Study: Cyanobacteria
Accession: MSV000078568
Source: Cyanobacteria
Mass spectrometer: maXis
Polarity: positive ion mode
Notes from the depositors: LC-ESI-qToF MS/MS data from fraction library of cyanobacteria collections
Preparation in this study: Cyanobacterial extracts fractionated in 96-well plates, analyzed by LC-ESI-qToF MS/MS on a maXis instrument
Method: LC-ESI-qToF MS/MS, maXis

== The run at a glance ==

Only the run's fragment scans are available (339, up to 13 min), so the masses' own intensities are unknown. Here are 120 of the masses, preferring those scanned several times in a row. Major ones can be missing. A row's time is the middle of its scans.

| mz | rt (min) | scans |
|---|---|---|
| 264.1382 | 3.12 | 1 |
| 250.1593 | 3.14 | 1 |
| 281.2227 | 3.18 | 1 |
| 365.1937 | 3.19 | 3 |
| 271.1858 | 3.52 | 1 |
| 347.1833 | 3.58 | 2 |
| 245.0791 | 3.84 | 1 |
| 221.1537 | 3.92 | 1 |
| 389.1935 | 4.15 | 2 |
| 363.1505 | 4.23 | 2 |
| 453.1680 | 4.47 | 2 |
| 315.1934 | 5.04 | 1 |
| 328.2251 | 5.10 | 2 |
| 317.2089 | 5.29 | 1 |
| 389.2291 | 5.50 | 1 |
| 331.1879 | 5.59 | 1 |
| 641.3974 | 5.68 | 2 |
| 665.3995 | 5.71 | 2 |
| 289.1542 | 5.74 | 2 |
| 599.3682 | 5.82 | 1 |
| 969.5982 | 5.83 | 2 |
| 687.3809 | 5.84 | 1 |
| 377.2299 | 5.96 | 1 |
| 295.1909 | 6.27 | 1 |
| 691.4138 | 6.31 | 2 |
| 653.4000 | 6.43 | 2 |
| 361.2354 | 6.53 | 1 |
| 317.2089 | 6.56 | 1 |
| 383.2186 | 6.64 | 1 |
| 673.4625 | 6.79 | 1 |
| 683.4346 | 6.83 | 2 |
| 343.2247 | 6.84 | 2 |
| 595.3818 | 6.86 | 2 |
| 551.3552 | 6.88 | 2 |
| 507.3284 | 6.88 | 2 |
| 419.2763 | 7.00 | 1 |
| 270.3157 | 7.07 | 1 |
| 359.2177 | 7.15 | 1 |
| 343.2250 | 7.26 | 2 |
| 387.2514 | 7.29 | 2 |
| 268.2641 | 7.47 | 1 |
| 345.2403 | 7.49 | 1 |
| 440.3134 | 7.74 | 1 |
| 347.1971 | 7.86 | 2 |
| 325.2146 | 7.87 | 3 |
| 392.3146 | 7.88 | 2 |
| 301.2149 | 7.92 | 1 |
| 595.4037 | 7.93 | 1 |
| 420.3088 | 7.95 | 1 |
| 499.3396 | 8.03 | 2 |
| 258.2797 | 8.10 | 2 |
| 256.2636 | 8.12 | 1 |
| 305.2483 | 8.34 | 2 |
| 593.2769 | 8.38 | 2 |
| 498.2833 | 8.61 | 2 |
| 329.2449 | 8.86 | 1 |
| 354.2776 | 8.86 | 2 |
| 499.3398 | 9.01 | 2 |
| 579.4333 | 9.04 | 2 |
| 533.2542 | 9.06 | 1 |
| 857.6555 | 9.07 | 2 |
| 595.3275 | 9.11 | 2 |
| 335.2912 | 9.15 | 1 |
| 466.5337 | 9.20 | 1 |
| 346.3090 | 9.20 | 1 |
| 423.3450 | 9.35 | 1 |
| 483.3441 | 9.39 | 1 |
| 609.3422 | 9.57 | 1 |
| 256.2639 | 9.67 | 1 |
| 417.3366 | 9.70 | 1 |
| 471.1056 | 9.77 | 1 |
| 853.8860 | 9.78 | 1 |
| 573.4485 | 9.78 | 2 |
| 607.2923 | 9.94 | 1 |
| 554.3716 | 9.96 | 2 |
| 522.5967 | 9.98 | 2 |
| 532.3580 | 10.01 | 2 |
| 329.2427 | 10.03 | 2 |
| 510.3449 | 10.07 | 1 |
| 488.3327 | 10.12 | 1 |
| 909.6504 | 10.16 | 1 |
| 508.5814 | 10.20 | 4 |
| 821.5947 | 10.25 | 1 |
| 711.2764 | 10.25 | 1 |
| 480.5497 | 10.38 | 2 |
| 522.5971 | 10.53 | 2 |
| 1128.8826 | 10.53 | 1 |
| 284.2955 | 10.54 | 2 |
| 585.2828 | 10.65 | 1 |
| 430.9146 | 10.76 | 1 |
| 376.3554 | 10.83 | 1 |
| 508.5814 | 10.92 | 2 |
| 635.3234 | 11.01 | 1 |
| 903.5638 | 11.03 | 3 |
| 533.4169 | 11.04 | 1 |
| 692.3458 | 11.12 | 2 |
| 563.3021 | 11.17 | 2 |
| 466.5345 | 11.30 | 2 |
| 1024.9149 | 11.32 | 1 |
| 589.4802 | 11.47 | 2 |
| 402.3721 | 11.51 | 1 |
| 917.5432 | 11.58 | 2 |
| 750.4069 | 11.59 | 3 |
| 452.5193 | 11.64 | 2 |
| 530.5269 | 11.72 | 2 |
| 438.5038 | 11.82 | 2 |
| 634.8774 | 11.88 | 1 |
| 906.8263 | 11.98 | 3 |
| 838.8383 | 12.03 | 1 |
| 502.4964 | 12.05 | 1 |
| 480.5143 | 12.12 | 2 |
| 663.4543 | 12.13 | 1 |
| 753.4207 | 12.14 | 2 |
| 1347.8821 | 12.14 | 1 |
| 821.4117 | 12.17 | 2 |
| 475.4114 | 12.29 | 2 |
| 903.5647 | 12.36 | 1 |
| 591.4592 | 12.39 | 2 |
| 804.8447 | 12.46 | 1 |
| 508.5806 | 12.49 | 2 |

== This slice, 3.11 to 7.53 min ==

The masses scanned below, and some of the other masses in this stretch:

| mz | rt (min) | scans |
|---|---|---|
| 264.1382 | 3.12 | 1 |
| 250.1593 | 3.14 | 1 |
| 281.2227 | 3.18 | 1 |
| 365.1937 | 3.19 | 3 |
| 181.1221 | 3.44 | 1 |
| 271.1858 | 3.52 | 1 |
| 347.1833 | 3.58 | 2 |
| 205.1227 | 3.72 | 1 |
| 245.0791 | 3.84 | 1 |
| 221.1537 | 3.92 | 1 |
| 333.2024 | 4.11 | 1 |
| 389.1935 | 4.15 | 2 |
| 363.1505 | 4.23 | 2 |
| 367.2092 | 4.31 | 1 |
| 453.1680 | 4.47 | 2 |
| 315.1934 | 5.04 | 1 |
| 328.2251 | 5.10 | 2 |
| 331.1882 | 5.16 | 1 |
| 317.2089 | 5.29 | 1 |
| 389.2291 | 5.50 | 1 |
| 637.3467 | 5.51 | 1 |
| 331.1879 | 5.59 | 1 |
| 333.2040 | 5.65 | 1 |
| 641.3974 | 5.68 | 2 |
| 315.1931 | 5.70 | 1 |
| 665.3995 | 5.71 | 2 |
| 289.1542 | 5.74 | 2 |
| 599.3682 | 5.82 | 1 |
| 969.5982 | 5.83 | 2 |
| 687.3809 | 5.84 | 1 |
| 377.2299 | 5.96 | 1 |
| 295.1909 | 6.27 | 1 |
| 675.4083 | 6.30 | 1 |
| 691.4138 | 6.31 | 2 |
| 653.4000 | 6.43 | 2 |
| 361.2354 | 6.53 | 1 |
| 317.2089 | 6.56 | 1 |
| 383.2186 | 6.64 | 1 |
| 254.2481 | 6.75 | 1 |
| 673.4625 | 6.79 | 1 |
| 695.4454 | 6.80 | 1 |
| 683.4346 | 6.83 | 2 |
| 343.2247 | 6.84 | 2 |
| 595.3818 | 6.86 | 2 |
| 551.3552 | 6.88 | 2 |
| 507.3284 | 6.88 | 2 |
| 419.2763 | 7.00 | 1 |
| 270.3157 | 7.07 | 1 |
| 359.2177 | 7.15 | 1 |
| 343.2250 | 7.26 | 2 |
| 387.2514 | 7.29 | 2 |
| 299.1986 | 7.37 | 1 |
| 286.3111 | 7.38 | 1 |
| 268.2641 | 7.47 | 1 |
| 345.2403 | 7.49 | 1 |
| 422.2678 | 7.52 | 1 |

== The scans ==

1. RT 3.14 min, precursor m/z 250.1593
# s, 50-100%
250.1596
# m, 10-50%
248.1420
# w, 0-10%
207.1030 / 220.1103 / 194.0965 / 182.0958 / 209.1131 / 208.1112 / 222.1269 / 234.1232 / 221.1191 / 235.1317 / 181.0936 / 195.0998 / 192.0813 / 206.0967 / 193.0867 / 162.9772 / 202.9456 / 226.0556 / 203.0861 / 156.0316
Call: C18H20N+; most likely C18H19N as [M+H]+. No structure assigned.

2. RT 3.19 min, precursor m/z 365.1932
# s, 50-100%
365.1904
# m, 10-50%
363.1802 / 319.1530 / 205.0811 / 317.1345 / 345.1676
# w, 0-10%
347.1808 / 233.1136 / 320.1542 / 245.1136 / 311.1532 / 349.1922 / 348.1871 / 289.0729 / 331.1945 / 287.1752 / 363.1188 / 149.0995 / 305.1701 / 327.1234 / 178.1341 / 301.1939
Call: Ion formula probably C18H30NaO6+. This scan alone may not settle the call.

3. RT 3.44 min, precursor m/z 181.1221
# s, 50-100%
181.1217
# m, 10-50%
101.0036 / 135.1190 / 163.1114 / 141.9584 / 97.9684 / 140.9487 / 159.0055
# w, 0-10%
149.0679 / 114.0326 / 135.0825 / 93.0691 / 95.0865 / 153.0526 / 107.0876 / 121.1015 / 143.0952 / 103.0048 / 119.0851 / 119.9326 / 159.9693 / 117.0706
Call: The ion is C11H17O2+.

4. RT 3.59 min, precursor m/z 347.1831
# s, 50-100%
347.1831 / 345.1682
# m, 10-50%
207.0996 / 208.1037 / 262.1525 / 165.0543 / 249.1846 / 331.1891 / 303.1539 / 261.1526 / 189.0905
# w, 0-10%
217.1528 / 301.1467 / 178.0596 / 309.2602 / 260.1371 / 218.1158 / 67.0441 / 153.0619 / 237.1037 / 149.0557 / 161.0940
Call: Ion formula probably C20H27O5+. This scan alone may not settle the call.

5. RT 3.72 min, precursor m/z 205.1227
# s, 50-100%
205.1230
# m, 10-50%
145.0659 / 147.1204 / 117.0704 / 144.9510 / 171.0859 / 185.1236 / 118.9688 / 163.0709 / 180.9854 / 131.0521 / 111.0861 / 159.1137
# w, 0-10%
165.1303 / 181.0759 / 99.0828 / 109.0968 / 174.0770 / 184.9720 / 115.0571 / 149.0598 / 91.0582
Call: Ion formula probably C13H17O2+.

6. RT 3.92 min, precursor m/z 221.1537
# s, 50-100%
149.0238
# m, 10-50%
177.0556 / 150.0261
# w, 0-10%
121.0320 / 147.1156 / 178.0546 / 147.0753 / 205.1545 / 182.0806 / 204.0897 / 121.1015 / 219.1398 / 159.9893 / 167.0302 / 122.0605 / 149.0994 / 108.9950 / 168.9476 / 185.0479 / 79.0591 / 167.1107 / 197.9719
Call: Ion formula probably C14H21O2+. This scan alone may not settle the call. Some main peaks are unassigned, so the spectrum may be mixed.

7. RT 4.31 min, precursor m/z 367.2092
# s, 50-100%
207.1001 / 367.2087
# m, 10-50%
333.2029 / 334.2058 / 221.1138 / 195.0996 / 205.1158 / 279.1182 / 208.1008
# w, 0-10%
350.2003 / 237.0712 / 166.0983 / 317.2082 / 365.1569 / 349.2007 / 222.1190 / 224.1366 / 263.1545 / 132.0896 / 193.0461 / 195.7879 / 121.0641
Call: Tentatively the lipid FA 18:2;O4 (C18H32O6, [M+Na]+). Confidence 0.52.
Fragment ions: 193.0461 C8H10NaO4+ | 207.1001 C10H16NaO3+ | 221.1138 C11H18NaO3+ | 237.0712 C10H14NaO5+ | 279.1182 C13H20NaO5+ | 349.2007 C18H30NaO5+ | 367.2087 C18H32NaO6+ precursor

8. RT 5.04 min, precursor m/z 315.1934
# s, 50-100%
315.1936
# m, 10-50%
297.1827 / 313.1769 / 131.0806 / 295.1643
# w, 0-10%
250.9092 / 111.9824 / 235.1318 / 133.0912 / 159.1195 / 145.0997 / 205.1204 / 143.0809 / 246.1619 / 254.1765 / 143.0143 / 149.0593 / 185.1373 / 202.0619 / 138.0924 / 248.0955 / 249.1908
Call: Ion formula probably C18H28NaO3+. Another ion of the same compound would help confirm this.

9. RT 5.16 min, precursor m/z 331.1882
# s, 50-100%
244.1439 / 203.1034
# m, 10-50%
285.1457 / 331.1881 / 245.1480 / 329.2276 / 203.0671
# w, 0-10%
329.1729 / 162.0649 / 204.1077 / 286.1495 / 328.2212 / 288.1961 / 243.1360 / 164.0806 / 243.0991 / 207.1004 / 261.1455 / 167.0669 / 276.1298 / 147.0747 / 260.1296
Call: C18H28NaO4+; most likely C18H28O4 as [M+Na]+. No structure assigned. Confidence 0.70.
Fragment ions: 203.0671 C10H12NaO3+ | 203.1034 C11H16NaO2+ | 243.0991 C13H16NaO3+ | 285.1457 C16H22NaO3+ | 331.1881 C18H28NaO4+ precursor

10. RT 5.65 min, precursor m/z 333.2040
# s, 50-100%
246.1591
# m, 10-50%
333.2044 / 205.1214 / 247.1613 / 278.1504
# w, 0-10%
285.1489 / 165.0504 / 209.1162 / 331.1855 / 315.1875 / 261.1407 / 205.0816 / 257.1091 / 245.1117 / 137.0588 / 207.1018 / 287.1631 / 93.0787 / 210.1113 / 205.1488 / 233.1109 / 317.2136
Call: C18H30NaO4+; most likely C18H30O4 as [M+Na]+. No structure assigned. This scan alone may not settle the call. Confidence 0.75.
Fragment ions: 165.0504 C7H10NaO3+ | 205.0816 C10H14NaO3+ | 333.2044 C18H30NaO4+ precursor

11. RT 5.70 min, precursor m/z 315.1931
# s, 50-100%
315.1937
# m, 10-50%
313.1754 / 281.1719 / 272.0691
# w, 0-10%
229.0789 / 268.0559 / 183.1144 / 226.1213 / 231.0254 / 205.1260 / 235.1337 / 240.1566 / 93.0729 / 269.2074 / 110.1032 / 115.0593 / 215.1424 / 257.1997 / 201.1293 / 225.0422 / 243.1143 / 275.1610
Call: Ion formula probably C20H27O3+. This scan alone may not settle the call.

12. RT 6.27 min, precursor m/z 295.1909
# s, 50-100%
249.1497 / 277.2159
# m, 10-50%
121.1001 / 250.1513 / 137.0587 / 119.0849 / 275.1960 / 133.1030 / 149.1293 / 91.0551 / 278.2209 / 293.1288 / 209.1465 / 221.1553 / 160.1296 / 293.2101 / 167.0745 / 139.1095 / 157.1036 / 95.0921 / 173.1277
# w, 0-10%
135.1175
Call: Ion formula probably C17H27O4+.

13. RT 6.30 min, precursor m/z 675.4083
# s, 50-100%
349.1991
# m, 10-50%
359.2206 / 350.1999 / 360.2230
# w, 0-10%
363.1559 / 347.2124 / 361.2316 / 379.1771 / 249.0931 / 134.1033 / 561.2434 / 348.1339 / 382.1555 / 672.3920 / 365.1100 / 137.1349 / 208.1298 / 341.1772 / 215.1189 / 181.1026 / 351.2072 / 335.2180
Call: Ion formula probably C36H60NaO10+. Confidence 0.59.
Fragment ions: 181.1026 C14H13+ | 361.2316 C20H34NaO4+ | 379.1771 C20H27O7+

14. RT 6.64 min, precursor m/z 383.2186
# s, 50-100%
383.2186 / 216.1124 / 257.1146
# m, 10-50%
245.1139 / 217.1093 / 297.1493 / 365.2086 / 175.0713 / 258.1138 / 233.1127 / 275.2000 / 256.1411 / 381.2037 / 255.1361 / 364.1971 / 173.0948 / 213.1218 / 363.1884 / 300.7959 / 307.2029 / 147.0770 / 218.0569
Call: Ion formula probably C22H32NaO4+. This scan alone may not settle the call. Confidence 0.73.
Fragment ions: 147.0770 C8H12NaO+ | 175.0713 C9H12NaO2+ | 233.1127 C12H18NaO3+ | 245.1139 C13H18NaO3+ | 365.2086 C22H30NaO3+ | 383.2186 C22H32NaO4+ precursor

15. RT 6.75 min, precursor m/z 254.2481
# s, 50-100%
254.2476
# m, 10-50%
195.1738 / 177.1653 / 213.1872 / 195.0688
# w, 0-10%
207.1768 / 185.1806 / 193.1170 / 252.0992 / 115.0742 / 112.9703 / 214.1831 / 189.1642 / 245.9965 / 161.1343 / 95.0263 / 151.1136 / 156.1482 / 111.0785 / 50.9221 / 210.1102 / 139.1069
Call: Ion formula probably C16H32NO+.

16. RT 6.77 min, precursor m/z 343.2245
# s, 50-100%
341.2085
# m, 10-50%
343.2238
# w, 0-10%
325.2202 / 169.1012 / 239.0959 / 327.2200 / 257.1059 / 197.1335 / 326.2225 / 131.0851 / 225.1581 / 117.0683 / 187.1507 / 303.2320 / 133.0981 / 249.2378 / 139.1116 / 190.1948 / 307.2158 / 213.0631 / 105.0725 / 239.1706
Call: Ion formula probably C20H32NaO3+.

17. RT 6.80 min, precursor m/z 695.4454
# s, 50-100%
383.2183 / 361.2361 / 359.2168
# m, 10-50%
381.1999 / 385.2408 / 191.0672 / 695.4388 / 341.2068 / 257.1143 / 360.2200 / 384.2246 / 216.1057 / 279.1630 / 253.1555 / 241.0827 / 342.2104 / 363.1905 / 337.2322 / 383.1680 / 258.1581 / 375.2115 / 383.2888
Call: Ion formula probably C40H64NaO8+. This scan alone may not settle the call. Confidence 0.58.
Fragment ions: 191.0672 C9H12NaO3+ | 241.0827 C13H14NaO3+ | 253.1555 C16H22NaO+ | 337.2322 C18H34NaO4+ | 341.2068 C20H30NaO3+ | 359.2168 C20H32NaO4+ | 363.1905 C22H28NaO3+ | 381.1999 C22H30NaO4+ | 383.2888 C24H40NaO2+ | 385.2408 C24H33O4+

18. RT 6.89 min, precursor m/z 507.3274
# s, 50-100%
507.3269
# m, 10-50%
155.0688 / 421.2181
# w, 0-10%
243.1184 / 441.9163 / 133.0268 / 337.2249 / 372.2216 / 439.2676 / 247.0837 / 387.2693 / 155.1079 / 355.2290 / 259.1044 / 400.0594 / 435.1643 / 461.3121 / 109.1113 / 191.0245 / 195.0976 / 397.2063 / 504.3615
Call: Ion formula probably C27H48NaO7+. Another ion of the same compound would help confirm this.

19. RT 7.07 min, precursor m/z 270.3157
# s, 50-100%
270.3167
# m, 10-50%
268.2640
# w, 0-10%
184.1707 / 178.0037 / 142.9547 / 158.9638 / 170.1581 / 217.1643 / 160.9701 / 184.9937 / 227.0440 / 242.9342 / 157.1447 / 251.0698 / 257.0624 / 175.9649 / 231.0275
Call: Ion formula probably C18H40N+. This scan alone may not settle the call.

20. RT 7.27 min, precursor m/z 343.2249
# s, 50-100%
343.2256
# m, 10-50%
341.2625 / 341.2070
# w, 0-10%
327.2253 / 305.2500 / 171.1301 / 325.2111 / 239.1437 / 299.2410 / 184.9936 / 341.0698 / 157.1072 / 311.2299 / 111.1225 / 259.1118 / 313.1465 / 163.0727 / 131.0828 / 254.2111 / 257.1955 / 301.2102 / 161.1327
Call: The ion is C20H32NaO3+. Another ion of the same compound would help confirm this.

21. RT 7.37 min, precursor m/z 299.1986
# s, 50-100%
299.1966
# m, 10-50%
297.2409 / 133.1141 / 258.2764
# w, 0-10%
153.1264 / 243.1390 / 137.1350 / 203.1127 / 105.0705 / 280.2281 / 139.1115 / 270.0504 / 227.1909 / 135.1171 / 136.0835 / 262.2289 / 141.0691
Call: The ion is C18H28NaO2+. Another ion of the same compound would help confirm this.

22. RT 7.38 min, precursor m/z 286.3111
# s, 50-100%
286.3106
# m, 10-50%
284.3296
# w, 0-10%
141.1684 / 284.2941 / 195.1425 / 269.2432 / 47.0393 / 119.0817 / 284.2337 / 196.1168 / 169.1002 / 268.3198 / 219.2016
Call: Ion formula probably C18H40NO+. This scan alone may not settle the call.

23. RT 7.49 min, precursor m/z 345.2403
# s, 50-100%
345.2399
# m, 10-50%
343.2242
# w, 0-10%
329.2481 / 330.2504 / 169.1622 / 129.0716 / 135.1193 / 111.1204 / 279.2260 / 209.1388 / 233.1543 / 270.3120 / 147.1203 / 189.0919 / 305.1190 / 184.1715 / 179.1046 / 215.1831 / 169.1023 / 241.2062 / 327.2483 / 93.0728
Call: Ion formula probably C22H33O3+. This scan alone may not settle the call.

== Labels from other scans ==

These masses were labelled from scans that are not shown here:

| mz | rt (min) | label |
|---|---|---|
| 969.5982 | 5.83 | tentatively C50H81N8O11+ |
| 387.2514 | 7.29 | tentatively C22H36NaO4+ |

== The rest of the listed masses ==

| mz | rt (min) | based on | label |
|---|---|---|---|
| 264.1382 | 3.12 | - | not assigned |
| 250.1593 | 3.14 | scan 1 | probably C18H19N [M+H]+ |
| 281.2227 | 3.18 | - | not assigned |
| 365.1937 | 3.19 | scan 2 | tentatively C18H30NaO6+ |
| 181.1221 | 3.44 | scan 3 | probably C11H17O2+ |
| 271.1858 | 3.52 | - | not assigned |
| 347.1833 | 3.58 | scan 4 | tentatively C20H27O5+ |
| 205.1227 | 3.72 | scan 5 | tentatively C13H17O2+ |
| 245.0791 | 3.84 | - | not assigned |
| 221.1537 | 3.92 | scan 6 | tentatively C14H21O2+ (the spectrum may be mixed) |
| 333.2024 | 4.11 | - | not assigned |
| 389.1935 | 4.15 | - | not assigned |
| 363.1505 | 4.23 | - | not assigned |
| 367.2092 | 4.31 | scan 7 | tentatively FA 18:2;O4, C18H32O6 [M+Na]+ |
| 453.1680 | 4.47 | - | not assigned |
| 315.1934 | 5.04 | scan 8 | tentatively C18H28NaO3+ |
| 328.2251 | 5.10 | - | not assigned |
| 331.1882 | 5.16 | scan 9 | probably C18H28O4 [M+Na]+ |
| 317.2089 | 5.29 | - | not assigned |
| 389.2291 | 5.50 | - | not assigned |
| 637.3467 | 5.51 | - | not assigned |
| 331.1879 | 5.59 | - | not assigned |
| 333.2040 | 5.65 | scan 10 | probably C18H30O4 [M+Na]+ |
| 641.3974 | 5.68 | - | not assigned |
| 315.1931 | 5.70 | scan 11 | tentatively C20H27O3+ |
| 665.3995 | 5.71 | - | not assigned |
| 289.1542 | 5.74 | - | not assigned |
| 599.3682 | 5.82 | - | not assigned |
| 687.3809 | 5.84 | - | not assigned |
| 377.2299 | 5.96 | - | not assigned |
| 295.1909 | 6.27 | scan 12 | tentatively C17H27O4+ |
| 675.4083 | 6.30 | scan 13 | tentatively C36H60NaO10+ |
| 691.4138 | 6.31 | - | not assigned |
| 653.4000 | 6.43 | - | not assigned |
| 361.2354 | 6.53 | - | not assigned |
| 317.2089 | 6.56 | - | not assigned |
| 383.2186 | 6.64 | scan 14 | tentatively C22H32NaO4+ |
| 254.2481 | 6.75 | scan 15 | tentatively C16H32NO+ |
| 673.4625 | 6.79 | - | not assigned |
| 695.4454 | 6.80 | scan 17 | tentatively C40H64NaO8+ |
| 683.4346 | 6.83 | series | likely a PEG-type polymer or detergent, in a series with steps of C2H4O |
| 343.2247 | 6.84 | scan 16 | tentatively C20H32NaO3+ |
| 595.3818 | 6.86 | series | likely a PEG-type polymer or detergent, in a series with steps of C2H4O |
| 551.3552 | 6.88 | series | likely a PEG-type polymer or detergent, in a series with steps of C2H4O |
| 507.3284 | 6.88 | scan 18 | tentatively C27H48NaO7+, in a PEG-type series, so probably a contaminant |
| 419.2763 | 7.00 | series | likely a PEG-type polymer or detergent, in a series with steps of C2H4O |
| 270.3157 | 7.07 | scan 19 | tentatively C18H40N+ |
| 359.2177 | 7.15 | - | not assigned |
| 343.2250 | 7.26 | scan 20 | probably C20H32NaO3+ |
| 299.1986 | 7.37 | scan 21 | probably C18H28NaO2+ |
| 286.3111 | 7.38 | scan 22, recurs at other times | tentatively C18H40NO+ (perhaps background, or a peak's tail) |
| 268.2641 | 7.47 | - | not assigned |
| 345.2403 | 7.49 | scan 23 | tentatively C22H33O3+ |
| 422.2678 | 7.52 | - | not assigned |